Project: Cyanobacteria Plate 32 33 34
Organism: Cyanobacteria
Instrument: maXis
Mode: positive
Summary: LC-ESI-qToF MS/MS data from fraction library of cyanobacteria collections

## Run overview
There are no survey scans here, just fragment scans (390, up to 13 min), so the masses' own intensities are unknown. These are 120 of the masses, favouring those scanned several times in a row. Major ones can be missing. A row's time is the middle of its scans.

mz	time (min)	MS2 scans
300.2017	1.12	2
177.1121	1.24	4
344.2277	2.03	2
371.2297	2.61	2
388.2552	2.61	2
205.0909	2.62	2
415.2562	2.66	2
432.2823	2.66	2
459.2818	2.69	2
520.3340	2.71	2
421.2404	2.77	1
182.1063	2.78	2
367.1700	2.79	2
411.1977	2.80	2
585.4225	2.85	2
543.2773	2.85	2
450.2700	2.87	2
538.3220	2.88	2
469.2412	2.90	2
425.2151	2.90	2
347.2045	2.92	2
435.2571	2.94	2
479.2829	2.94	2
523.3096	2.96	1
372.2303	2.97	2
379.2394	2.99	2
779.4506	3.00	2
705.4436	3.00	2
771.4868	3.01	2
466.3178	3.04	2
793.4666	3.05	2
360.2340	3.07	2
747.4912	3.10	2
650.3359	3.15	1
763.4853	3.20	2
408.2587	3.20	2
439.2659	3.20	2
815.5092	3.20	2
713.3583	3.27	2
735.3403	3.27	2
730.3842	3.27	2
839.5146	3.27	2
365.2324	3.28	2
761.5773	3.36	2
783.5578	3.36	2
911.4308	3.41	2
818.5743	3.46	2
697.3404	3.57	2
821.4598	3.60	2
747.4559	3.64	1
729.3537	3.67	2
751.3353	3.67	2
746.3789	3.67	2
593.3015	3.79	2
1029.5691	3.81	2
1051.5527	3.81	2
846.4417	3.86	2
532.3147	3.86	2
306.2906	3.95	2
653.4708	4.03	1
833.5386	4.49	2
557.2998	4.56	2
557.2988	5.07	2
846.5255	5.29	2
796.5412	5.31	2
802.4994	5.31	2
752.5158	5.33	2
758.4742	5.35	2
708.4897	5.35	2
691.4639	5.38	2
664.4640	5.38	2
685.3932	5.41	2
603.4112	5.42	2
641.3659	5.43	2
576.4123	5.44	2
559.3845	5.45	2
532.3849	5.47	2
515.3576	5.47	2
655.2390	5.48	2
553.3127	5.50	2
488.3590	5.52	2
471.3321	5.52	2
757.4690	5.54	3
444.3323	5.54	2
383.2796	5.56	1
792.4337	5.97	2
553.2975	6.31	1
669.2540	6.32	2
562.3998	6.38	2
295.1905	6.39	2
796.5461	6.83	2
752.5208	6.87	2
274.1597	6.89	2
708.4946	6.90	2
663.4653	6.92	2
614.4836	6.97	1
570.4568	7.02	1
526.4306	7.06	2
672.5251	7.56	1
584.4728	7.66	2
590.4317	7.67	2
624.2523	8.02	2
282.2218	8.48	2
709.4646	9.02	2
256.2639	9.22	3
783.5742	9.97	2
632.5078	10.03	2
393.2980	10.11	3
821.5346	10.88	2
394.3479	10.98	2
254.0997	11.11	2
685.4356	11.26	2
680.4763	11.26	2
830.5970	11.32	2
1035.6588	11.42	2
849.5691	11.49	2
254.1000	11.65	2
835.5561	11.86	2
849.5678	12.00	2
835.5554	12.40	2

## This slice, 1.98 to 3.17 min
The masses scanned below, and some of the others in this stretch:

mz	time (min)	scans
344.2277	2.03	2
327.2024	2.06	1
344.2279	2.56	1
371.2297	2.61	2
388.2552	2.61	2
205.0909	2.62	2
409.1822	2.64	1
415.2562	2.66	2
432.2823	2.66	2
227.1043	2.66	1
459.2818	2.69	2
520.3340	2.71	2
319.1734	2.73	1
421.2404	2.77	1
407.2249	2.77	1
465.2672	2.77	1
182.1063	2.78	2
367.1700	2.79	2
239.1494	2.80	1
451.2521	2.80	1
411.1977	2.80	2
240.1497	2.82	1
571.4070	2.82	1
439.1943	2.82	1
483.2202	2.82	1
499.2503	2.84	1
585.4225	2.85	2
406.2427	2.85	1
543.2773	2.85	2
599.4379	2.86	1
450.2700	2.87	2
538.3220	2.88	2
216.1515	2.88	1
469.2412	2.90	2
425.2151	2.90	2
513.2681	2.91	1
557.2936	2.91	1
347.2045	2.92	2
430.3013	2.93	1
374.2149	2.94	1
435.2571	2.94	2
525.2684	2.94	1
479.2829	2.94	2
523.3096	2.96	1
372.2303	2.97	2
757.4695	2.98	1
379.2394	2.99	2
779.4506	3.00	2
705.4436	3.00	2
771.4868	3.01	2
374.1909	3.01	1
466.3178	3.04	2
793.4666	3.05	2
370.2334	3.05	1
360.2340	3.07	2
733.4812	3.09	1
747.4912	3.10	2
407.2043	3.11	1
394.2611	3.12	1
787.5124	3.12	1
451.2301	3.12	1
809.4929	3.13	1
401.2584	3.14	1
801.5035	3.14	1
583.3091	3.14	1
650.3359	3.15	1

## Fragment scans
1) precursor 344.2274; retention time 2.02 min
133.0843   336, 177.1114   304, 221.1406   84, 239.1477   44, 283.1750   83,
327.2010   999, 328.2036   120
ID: Likely heptaethylene glycol, OCCOCCOCCOCCOCCOCCOCCO (C14H30O8, [M+NH4]+). Class: Organooxygen compounds.
Possible structures for C14H30O8 [M+NH4]+ (probability):
  heptaethylene glycol, OCCOCCOCCOCCOCCOCCOCCO (0.72)
  something else (0.28)
Annotated peaks:
  327.2010 C14H31O8+ (NH3 lost)
  283.1750 C12H27O7+ (*OCCOCCOCCOCCOCCOCCO)
  239.1477 C10H23O6+ (*OCCOCCOCCOCCOCCO)
  177.1114 C8H17O4+ (*CCOCCOCCOCCO)

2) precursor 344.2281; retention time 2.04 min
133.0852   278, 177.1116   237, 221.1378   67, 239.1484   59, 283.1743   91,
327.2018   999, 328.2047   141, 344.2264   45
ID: Likely heptaethylene glycol, OCCOCCOCCOCCOCCOCCOCCO (C14H30O8, [M+NH4]+). Class: Organooxygen compounds.
Possible structures for C14H30O8 [M+NH4]+ (probability):
  heptaethylene glycol, OCCOCCOCCOCCOCCOCCOCCO (0.72)
  something else (0.28)
Annotated peaks:
  344.2264 C14H34NO8+ precursor
  327.2018 C14H31O8+ (NH3 lost)
  283.1743 C12H27O7+ (*OCCOCCOCCOCCOCCOCCO)
  239.1484 C10H23O6+ (*OCCOCCOCCOCCOCCO)
  177.1116 C8H17O4+ (*CCOCCOCCOCCO)
  133.0852 C6H13O3+ (*CCOCCOCCO)

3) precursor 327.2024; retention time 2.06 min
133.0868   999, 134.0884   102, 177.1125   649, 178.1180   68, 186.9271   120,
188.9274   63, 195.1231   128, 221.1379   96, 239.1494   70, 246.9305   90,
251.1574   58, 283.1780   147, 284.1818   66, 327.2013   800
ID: Comes out with scan 1, and together they fit one molecule, C14H30O8, as [M+NH4]+ there and [M+H]+ here. From this scan alone: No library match. Ranked ion formulas (unconfirmed): C14H31O8+ 0.48; C15H27N4O4+ 0.14. Small ions: 133.0868 C6H13O3+.

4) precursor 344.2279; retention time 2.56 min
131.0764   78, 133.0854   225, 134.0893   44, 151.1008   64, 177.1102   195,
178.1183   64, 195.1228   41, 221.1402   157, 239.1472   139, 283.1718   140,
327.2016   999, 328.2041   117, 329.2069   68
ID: Tentatively heptaethylene glycol, OCCOCCOCCOCCOCCOCCOCCO (C14H30O8, [M+NH4]+). This spectrum alone may not be enough to confirm it.
Possible structures for C14H30O8 [M+NH4]+ (probability):
  heptaethylene glycol, OCCOCCOCCOCCOCCOCCOCCO (0.57)
  something else (0.43)
Annotated peaks:
  327.2016 C14H31O8+ (NH3 lost)
  239.1472 C10H23O6+
  195.1228 C8H19O5+
  133.0854 C6H13O3+

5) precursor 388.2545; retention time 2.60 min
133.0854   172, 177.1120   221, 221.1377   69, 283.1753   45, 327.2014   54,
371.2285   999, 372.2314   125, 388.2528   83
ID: Likely Octaethylene glycol, OCCOCCOCCOCCOCCOCCOCCOCCO (C16H34O9, [M+NH4]+). Class: Organooxygen compounds.
Possible structures for C16H34O9 [M+NH4]+ (probability):
  Octaethylene glycol, OCCOCCOCCOCCOCCOCCOCCOCCO (0.89)
  something else (0.11)
Annotated peaks:
  388.2528 C16H38NO9+ precursor
  371.2285 C16H35O9+ (NH3 lost)
  327.2014 C14H31O8+ (*OCCOCCOCCOCCOCCOCCOCCO)
  283.1753 C12H27O7+ (*OCCOCCOCCOCCOCCOCCO)
  177.1120 C8H17O4+ (*CCOCCOCCOCCO)
  133.0854 C6H13O3+ (*CCOCCOCCO)

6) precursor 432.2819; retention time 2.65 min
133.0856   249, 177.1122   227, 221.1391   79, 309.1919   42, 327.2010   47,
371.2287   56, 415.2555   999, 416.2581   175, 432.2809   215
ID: Likely Nonaethylene glycol, OCCOCCOCCOCCOCCOCCOCCOCCOCCO (C18H38O10, [M+NH4]+). Class: Organooxygen compounds.
Possible structures for C18H38O10 [M+NH4]+ (probability):
  Nonaethylene glycol, OCCOCCOCCOCCOCCOCCOCCOCCOCCO (0.86)
  something else (0.14)
Annotated peaks:
  432.2809 C18H42NO10+ precursor
  415.2555 C18H39O10+ (NH3 lost)
  371.2287 C16H35O9+ (*OCCOCCOCCOCCOCCOCCOCCOCCO)
  327.2010 C14H31O8+ (*OCCOCCOCCOCCOCCOCCOCCO)
  221.1391 C10H21O5+ (*CCOCCOCCOCCOCCO)
  177.1122 C8H17O4+ (*CCOCCOCCOCCO)
  133.0856 C6H13O3+ (*CCOCCOCCO)

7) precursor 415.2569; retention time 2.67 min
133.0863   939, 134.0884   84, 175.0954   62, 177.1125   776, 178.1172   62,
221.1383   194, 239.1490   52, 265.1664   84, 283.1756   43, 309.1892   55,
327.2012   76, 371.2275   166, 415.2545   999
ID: Comes out with scan 6, and together they fit one molecule, C18H38O10, as [M+NH4]+ there and [M+H]+ here. Neutral formula C18H38O10 ([M+H]+); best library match Nonaethylene glycol, SMILES OCCOCCOCCOCCOCCOCCOCCOCCOCCO. Belongs to Organic oxygen compounds > Organooxygen compounds.
Annotated peaks:
  415.2545 C18H39O10+ precursor
  371.2275 C16H35O9+ (C2H4O lost)
  327.2012 C14H31O8+ (*OCCOCCOCCOCCOCCOCCOCCO)
  309.1892 C14H29O7+ (*CCOCCOCCOCCOCCOCCOCCO)
  283.1756 C12H27O7+ (*OCCOCCOCCOCCOCCOCCO)
  239.1490 C10H23O6+ (*OCCOCCOCCOCCOCCO)
  221.1383 C10H21O5+ (*CCOCCOCCOCCOCCO)
  177.1125 C8H17O4+ (*CCOCCOCCOCCO)
  175.0954 C8H15O4+
  133.0863 C6H13O3+ (*CCOCCOCCO)

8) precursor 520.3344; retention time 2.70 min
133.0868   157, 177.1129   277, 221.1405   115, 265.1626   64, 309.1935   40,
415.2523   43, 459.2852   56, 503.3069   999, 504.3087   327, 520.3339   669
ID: Likely undecaethylene glycol, OCCOCCOCCOCCOCCOCCOCCOCCOCCOCCOCCO (C22H46O12, [M+NH4]+). Class: Organooxygen compounds.
Possible structures for C22H46O12 [M+NH4]+ (probability):
  undecaethylene glycol, OCCOCCOCCOCCOCCOCCOCCOCCOCCOCCOCCO (0.83)
  something else (0.17)
Annotated peaks:
  520.3339 C22H50NO12+ precursor
  503.3069 C22H47O12+ (NH3 lost)
  415.2523 C18H39O10+ (*OCCOCCOCCOCCOCCOCCOCCOCCOCCO)
  265.1626 C12H25O6+ (*CCOCCOCCOCCOCCOCCO)
  221.1405 C13H19NO2+•
  177.1129 C8H17O4+ (*CCOCCOCCOCCO)
  133.0868 C6H13O3+ (*CCOCCOCCO)

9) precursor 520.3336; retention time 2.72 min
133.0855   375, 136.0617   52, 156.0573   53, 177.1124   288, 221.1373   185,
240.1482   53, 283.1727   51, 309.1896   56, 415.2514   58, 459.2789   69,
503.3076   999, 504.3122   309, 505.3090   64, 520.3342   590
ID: Likely undecaethylene glycol, OCCOCCOCCOCCOCCOCCOCCOCCOCCOCCOCCO (C22H46O12, [M+NH4]+). Class: Organooxygen compounds.
Possible structures for C22H46O12 [M+NH4]+ (probability):
  undecaethylene glycol, OCCOCCOCCOCCOCCOCCOCCOCCOCCOCCOCCO (0.83)
  something else (0.17)
Annotated peaks:
  520.3342 C22H50NO12+ precursor
  503.3076 C22H47O12+ (NH3 lost)
  459.2789 C20H43O11+ (*OCCOCCOCCOCCOCCOCCOCCOCCOCCOCCO)
  415.2514 C18H39O10+ (*OCCOCCOCCOCCOCCOCCOCCOCCOCCO)
  221.1373 C10H21O5+ (*CCOCCOCCOCCOCCO)
  177.1124 C8H17O4+ (*CCOCCOCCOCCO)
  133.0855 C6H13O3+ (*CCOCCOCCO)

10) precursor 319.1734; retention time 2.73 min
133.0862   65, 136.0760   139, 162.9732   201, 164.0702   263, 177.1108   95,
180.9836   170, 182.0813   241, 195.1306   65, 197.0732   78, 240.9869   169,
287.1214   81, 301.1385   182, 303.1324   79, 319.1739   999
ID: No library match. No formula scored well. Small ions: 136.0760 C8H10NO+.

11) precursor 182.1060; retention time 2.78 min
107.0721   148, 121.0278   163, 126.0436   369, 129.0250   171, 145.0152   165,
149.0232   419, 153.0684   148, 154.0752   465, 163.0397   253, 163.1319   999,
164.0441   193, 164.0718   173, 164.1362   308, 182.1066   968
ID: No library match. No formula scored well. Losses from the precursor: C2H4 to 154.0752, C4H8 to 126.0436.

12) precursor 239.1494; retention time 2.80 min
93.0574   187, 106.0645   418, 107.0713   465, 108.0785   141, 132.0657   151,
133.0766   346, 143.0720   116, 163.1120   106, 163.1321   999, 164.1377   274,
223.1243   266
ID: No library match. No formula scored well. Small ions: 163.1321 C8H19O3+, 106.0645 C7H8N+.

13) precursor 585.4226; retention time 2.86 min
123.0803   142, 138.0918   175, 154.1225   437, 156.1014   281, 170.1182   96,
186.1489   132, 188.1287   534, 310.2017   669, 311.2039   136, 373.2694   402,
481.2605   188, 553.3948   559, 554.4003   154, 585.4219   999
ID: [M+H]+ of C30H56N4O7; a weak lead is CCC(C)C(C(CC(=O)N1CCCC1C(OC)C(C)C(=O)O)OC)N(C)C(=O)C(NC(=O)C(NC)C(C)C)C(C)C or something close to it. Class: Peptidomimetics.
Possible structures for C30H56N4O7 [M+H]+ (probability):
  CCC(C)C(C(CC(=O)N1CCCC1C(OC)C(C)C(=O)O)OC)N(C)C(=O)C(NC(=O)C(NC)C(C)C)C(C)C (0.41)
  CCC(C)C(C(CC(=O)N1CCCC1C(OC)C(C)C(=O)O)OC)N(C)C(=O)C(NC(=O)C(C)(C)N(C)C)C(C)C (0.05)
  something else (0.54)
Annotated peaks:
  585.4219 C30H57N4O7+ precursor
  553.3948 C29H53N4O6+ (CH4O lost)
  373.2694 C19H37N2O5+
  310.2017 C17H28NO4+
  188.1287 C9H18NO3+
  186.1489 C10H20NO2+
  170.1182 C9H16NO2+
  156.1014 C8H14NO2+
  154.1225 C9H16NO+
  138.0918 C8H12NO+
  123.0803 C8H11O+

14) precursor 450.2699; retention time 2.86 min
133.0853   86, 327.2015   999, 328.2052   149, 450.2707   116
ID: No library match. Ranked ion formulas (unconfirmed): C25H40NO4S+ 0.09.

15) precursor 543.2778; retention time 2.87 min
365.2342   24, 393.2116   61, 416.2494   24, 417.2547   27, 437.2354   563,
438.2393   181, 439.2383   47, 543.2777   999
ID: Tentative composition C30H40N4NaO2S+.
Annotated peaks:
  543.2777 C30H40N4NaO2S+ precursor
  393.2116 C23H29N4S+

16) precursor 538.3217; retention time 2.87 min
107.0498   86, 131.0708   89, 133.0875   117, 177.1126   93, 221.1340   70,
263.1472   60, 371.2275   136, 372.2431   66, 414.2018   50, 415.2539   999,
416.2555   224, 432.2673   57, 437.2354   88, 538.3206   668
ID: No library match. No formula scored well. Small ions: 131.0708 C6H11O3+, 107.0498 C7H7O+.

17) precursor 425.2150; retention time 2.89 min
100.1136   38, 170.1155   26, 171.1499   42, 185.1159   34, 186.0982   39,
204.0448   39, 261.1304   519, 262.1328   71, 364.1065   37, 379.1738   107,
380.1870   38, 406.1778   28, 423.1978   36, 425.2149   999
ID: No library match. No formula scored well. Losses from the precursor: C2H6O to 379.1738. Small ions: 171.1499 C9H19N2O+.

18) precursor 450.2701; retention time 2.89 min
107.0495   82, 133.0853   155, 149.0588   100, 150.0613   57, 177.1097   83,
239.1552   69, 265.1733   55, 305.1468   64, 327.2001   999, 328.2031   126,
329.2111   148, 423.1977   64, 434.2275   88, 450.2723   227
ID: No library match. No formula scored well. Small ions: 107.0495 C7H7O+.

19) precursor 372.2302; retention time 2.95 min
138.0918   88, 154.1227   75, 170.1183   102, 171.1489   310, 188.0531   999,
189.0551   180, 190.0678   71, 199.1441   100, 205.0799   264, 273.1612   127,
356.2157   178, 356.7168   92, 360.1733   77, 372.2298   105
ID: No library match. No formula scored well. Small ions: 170.1183 C9H16NO2+, 138.0918 C8H12NO+.

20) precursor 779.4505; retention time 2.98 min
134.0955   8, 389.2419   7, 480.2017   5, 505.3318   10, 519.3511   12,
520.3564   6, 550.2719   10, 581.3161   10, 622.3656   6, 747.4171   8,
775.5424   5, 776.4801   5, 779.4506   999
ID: [M+Na]+ of C40H64N6O6S; a weak lead is CCC(C)C(C(CC(=O)N1CCCC1C(OC)C(C)C(=O)NC(Cc1ccccc1)c1nccs1)OC)N(C)C(=O)C(NC(=O)C(N)C(C)C)C(C)C or something close to it. This ion alone may not settle the call.
Annotated peaks:
  779.4506 C40H64N6NaO6S+ precursor
  480.2017 C23H31N5NaO3S+
  134.0955 C9H12N+

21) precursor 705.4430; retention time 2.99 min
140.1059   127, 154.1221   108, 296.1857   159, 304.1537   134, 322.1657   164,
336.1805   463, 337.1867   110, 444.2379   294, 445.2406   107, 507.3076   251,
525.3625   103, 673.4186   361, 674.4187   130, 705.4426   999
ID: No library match. No formula scored well. Losses from the precursor: CH4O to 673.4186.

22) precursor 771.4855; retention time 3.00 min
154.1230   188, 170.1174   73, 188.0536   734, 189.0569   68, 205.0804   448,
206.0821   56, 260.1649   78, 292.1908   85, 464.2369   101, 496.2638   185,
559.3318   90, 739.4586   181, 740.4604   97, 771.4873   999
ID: C41H67N6O6S+; most likely C41H66N6O6S as [M+H]+. No structure assigned. Class: Peptidomimetics.
Annotated peaks:
  771.4873 C41H67N6O6S+ precursor
  740.4604 C40H64N6O5S+•
  739.4586 C40H63N6O5S+ (CH4O lost)
  559.3318 C30H47N4O4S+
  496.2638 C28H38N3O3S+
  464.2369 C27H34N3O2S+
  292.1908 C17H26NO3+
  260.1649 C16H22NO2+
  188.0536 C11H10NS+
  170.1174 C9H16NO2+
  154.1230 C9H16NO+

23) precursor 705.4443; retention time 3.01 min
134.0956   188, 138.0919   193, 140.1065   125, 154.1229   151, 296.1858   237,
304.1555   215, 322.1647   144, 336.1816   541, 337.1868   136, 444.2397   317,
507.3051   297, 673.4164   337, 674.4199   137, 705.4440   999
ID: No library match. No formula scored well. Losses from the precursor: CH4O to 673.4164. Small ions: 138.0919 C8H12NO+.

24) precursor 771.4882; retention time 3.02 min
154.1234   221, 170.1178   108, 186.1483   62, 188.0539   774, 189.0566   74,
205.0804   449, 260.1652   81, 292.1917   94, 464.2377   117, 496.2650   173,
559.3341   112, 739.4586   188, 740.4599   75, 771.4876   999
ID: C41H67N6O6S+; most likely C41H66N6O6S as [M+H]+. No structure assigned. Class: Peptidomimetics.
Annotated peaks:
  771.4876 C41H67N6O6S+ precursor
  739.4586 C40H63N6O5S+ (CH4O lost)
  559.3341 C30H47N4O4S+
  496.2650 C28H38N3O3S+
  464.2377 C27H34N3O2S+
  292.1917 C17H26NO3+
  260.1652 C16H22NO2+
  186.1483 C10H20NO2+
  170.1178 C9H16NO2+
  154.1234 C9H16NO+

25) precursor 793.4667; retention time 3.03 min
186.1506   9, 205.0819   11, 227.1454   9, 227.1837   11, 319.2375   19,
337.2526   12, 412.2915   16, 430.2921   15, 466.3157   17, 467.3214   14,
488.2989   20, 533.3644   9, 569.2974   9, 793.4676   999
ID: Appears at about the same time as scan 22, and the two masses fit one molecule, C41H66N6O6S, as [M+H]+ there and [M+Na]+ here. So this ion is probably C41H66N6NaO6S+.
Possible structures for C41H66N6O6S [M+Na]+ (probability):
  CCC(C)C(C(CC(=O)N1CCCC1C(OC)C(C)C(=O)NC(Cc1ccccc1)c1nccs1)OC)N(C)C(=O)C(NC(=O)C(NC)C(C)C)C(C)C (0.37)
  CCC(C)C(C(CC(=O)N1CCCC1C(OC)C(C)C(=O)NC(Cc1ccccc1)c1nccs1)OC)N(C)C(=O)C(NC(=O)C(C)(C)CNC)C(C)C (0.11)
  something else (0.52)

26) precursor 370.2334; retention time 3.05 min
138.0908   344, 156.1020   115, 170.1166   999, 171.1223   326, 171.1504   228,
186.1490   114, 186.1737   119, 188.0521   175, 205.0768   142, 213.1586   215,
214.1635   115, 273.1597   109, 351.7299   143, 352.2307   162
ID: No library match. No formula scored well.

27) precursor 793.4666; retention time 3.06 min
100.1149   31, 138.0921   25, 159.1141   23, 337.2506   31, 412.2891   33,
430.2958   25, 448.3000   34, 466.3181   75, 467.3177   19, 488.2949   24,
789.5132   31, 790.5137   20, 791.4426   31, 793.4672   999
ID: Elutes with scan 22, and together they fit one molecule, C41H66N6O6S, as [M+H]+ there and [M+Na]+ here. The ion is then C41H66N6NaO6S+.
Possible structures for C41H66N6O6S [M+Na]+ (probability):
  CCC(C)C(C(CC(=O)N1CCCC1C(OC)C(C)C(=O)NC(Cc1ccccc1)c1nccs1)OC)N(C)C(=O)C(NC(=O)C(NC)C(C)C)C(C)C (0.37)
  CCC(C)C(C(CC(=O)N1CCCC1C(OC)C(C)C(=O)NC(Cc1ccccc1)c1nccs1)OC)N(C)C(=O)C(NC(=O)C(C)(C)CNC)C(C)C (0.11)
  something else (0.52)
Annotated peaks:
  793.4672 C41H66N6NaO6S+ precursor
  138.0921 C8H12NO+

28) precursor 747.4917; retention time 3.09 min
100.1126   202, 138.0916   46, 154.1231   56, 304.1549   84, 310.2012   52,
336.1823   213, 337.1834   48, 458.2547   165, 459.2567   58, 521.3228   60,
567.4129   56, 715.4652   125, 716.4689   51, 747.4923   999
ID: [M+H]+ of C40H66N4O9; a weak lead is Symplostatin 3, CCC(C)C(C(CC(=O)N1CCCC1C(OC)C(C)C(=O)OC(Cc1ccccc1)C(=O)O)OC)N(C)C(=O)C(NC(=O)C(C(C)C)N(C)C)C(C)C or something close to it. Class: Peptidomimetics.
Annotated peaks:
  747.4923 C40H67N4O9+ precursor
  715.4652 C39H63N4O8+ (CH4O lost)
  521.3228 C28H45N2O7+
  458.2547 C26H36NO6+
  336.1823 C18H26NO5+
  310.2012 C17H28NO4+
  304.1549 C17H22NO4+
  154.1231 C9H16NO+
  138.0916 C8H12NO+
  100.1126 C6H14N+

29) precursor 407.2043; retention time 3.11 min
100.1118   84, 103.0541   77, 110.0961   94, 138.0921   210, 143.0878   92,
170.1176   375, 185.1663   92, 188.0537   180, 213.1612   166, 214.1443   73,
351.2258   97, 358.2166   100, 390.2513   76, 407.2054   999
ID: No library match. No formula scored well. Small ions: 138.0921 C8H12NO+, 110.0961 C7H12N+, 103.0541 C8H7+, 100.1118 C6H14N+.

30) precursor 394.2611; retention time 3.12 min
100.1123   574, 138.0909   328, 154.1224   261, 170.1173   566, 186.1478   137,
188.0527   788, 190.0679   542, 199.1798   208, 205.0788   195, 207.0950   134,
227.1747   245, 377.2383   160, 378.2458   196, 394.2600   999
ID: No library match. Ranked ion formulas (unconfirmed): C19H40NO5S+ 0.24. Small ions: 100.1123 C6H14N+.

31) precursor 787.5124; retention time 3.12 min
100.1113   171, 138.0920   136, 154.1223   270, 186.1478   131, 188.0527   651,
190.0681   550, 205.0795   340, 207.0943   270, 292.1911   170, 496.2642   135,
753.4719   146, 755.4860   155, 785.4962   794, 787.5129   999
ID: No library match. No formula scored well. Losses from the precursor: CH4O to 755.4860. Small ions: 138.0920 C8H12NO+, 100.1113 C6H14N+.

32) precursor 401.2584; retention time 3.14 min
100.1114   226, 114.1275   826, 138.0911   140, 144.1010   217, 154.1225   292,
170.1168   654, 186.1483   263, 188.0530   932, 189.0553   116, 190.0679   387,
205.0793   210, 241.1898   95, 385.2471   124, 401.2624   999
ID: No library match. Ranked ion formulas (unconfirmed): C19H37N4O3S+ 0.09. Small ions: 114.1275 C7H16N+, 100.1114 C6H14N+.

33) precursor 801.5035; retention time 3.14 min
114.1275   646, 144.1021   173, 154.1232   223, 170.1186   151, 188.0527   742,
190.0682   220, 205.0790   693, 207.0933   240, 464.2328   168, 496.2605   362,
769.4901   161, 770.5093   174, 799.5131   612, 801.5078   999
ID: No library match. No formula scored well. Small ions: 170.1186 C9H16NO2+, 154.1232 C9H16NO+, 114.1275 C7H16N+.

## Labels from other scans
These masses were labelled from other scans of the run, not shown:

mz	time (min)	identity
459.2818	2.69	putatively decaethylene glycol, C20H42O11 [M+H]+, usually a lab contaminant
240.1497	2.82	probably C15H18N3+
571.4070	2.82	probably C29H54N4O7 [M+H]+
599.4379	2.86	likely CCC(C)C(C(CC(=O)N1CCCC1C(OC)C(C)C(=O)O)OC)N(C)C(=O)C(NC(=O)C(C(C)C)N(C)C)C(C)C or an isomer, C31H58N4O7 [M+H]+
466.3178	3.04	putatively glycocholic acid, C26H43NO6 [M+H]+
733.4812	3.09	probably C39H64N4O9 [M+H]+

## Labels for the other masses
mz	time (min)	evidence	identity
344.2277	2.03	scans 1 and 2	likely heptaethylene glycol, C14H30O8 [M+NH4]+, usually a lab contaminant
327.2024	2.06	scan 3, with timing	probably [M+H]+ of the molecule that gives 344.2277 (likely heptaethylene glycol), usually a lab contaminant
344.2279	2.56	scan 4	tentatively heptaethylene glycol, C14H30O8 [M+NH4]+, usually a lab contaminant
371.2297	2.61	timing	probably [M+H]+ of the molecule that gives 388.2552 (likely Octaethylene glycol), usually a lab contaminant
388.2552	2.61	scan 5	likely Octaethylene glycol, C16H34O9 [M+NH4]+, usually a lab contaminant
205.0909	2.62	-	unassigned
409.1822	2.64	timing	probably [M+K]+ of the molecule that gives 388.2552 (likely Octaethylene glycol), usually a lab contaminant
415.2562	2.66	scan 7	putatively Nonaethylene glycol, C18H38O10 [M+H]+, usually a lab contaminant
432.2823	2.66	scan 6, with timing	probably [M+NH4]+ of the molecule that gives 415.2562 (putatively Nonaethylene glycol), usually a lab contaminant
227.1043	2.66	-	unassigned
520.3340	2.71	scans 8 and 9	likely undecaethylene glycol, C22H46O12 [M+NH4]+, usually a lab contaminant
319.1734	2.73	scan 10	unassigned
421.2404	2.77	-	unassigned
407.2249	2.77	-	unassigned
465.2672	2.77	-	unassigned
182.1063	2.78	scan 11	unassigned
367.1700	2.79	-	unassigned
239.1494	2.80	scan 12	unassigned
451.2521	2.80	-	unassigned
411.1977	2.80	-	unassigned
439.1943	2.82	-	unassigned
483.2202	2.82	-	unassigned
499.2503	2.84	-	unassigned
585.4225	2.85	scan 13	tentatively CCC(C)C(C(CC(=O)N1CCCC1C(OC)C(C)C(=O)O)OC)N(C)C(=O)C(NC(=O)C(NC)C(C)C)C(C)C or an isomer, C30H56N4O7 [M+H]+
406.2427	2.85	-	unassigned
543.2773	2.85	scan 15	tentatively C30H40N4NaO2S+
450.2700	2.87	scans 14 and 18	unassigned
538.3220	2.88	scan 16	unassigned
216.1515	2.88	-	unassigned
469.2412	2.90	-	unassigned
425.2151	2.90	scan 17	unassigned
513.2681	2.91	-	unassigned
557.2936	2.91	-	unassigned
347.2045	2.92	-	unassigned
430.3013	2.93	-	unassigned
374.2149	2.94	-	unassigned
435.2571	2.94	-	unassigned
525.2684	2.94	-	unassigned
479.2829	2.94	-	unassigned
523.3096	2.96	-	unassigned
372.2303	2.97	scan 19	unassigned
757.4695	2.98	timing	probably [M+H]+ of the molecule that gives 779.4506 (C40H64N6O6S)
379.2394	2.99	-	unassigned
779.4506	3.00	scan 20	tentatively CCC(C)C(C(CC(=O)N1CCCC1C(OC)C(C)C(=O)NC(Cc1ccccc1)c1nccs1)OC)N(C)C(=O)C(NC(=O)C(N)C(C)C)C(C)C or an isomer, C40H64N6O6S [M+Na]+
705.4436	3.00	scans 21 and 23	unassigned
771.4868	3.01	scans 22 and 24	probably C41H66N6O6S [M+H]+
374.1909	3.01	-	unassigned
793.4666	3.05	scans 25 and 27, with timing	probably [M+Na]+ of the molecule that gives 771.4868 (C41H66N6O6S)
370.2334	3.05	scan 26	unassigned
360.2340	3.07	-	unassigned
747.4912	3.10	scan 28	tentatively Symplostatin 3 or an isomer, C40H66N4O9 [M+H]+
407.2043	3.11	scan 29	unassigned
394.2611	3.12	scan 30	unassigned
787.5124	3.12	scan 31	unassigned
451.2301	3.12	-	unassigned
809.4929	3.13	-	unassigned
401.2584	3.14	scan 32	unassigned
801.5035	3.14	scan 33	unassigned
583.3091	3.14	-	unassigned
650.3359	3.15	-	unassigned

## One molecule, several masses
- At 2.03 min, 2 masses probably come from one molecule, likely heptaethylene glycol (C14H30O8), usually a lab contaminant: 344.2277 [M+NH4]+ and 327.2024 [M+H]+.
- At 2.61 min, 3 masses probably come from one molecule, likely Octaethylene glycol (C16H34O9), usually a lab contaminant: 388.2552 [M+NH4]+, 371.2297 [M+H]+ and 409.1822 [M+K]+.
- At 2.66 min, 2 masses probably come from one molecule, putatively Nonaethylene glycol (C18H38O10), usually a lab contaminant: 415.2562 [M+H]+ and 432.2823 [M+NH4]+.
- At 3.00 min, 2 masses probably come from one molecule, tentatively CCC(C)C(C(CC(=O)N1CCCC1C(OC)C(C)C(=O)NC(Cc1ccccc1)c1nccs1)OC)N(C)C(=O)C(NC(=O)C(N)C(C)C)C(C)C or an isomer (C40H64N6O6S): 779.4506 [M+Na]+ and 757.4695 [M+H]+.
- At 3.01 min, 2 masses probably come from one molecule, C41H66N6O6S: 771.4868 [M+H]+ and 793.4666 [M+Na]+.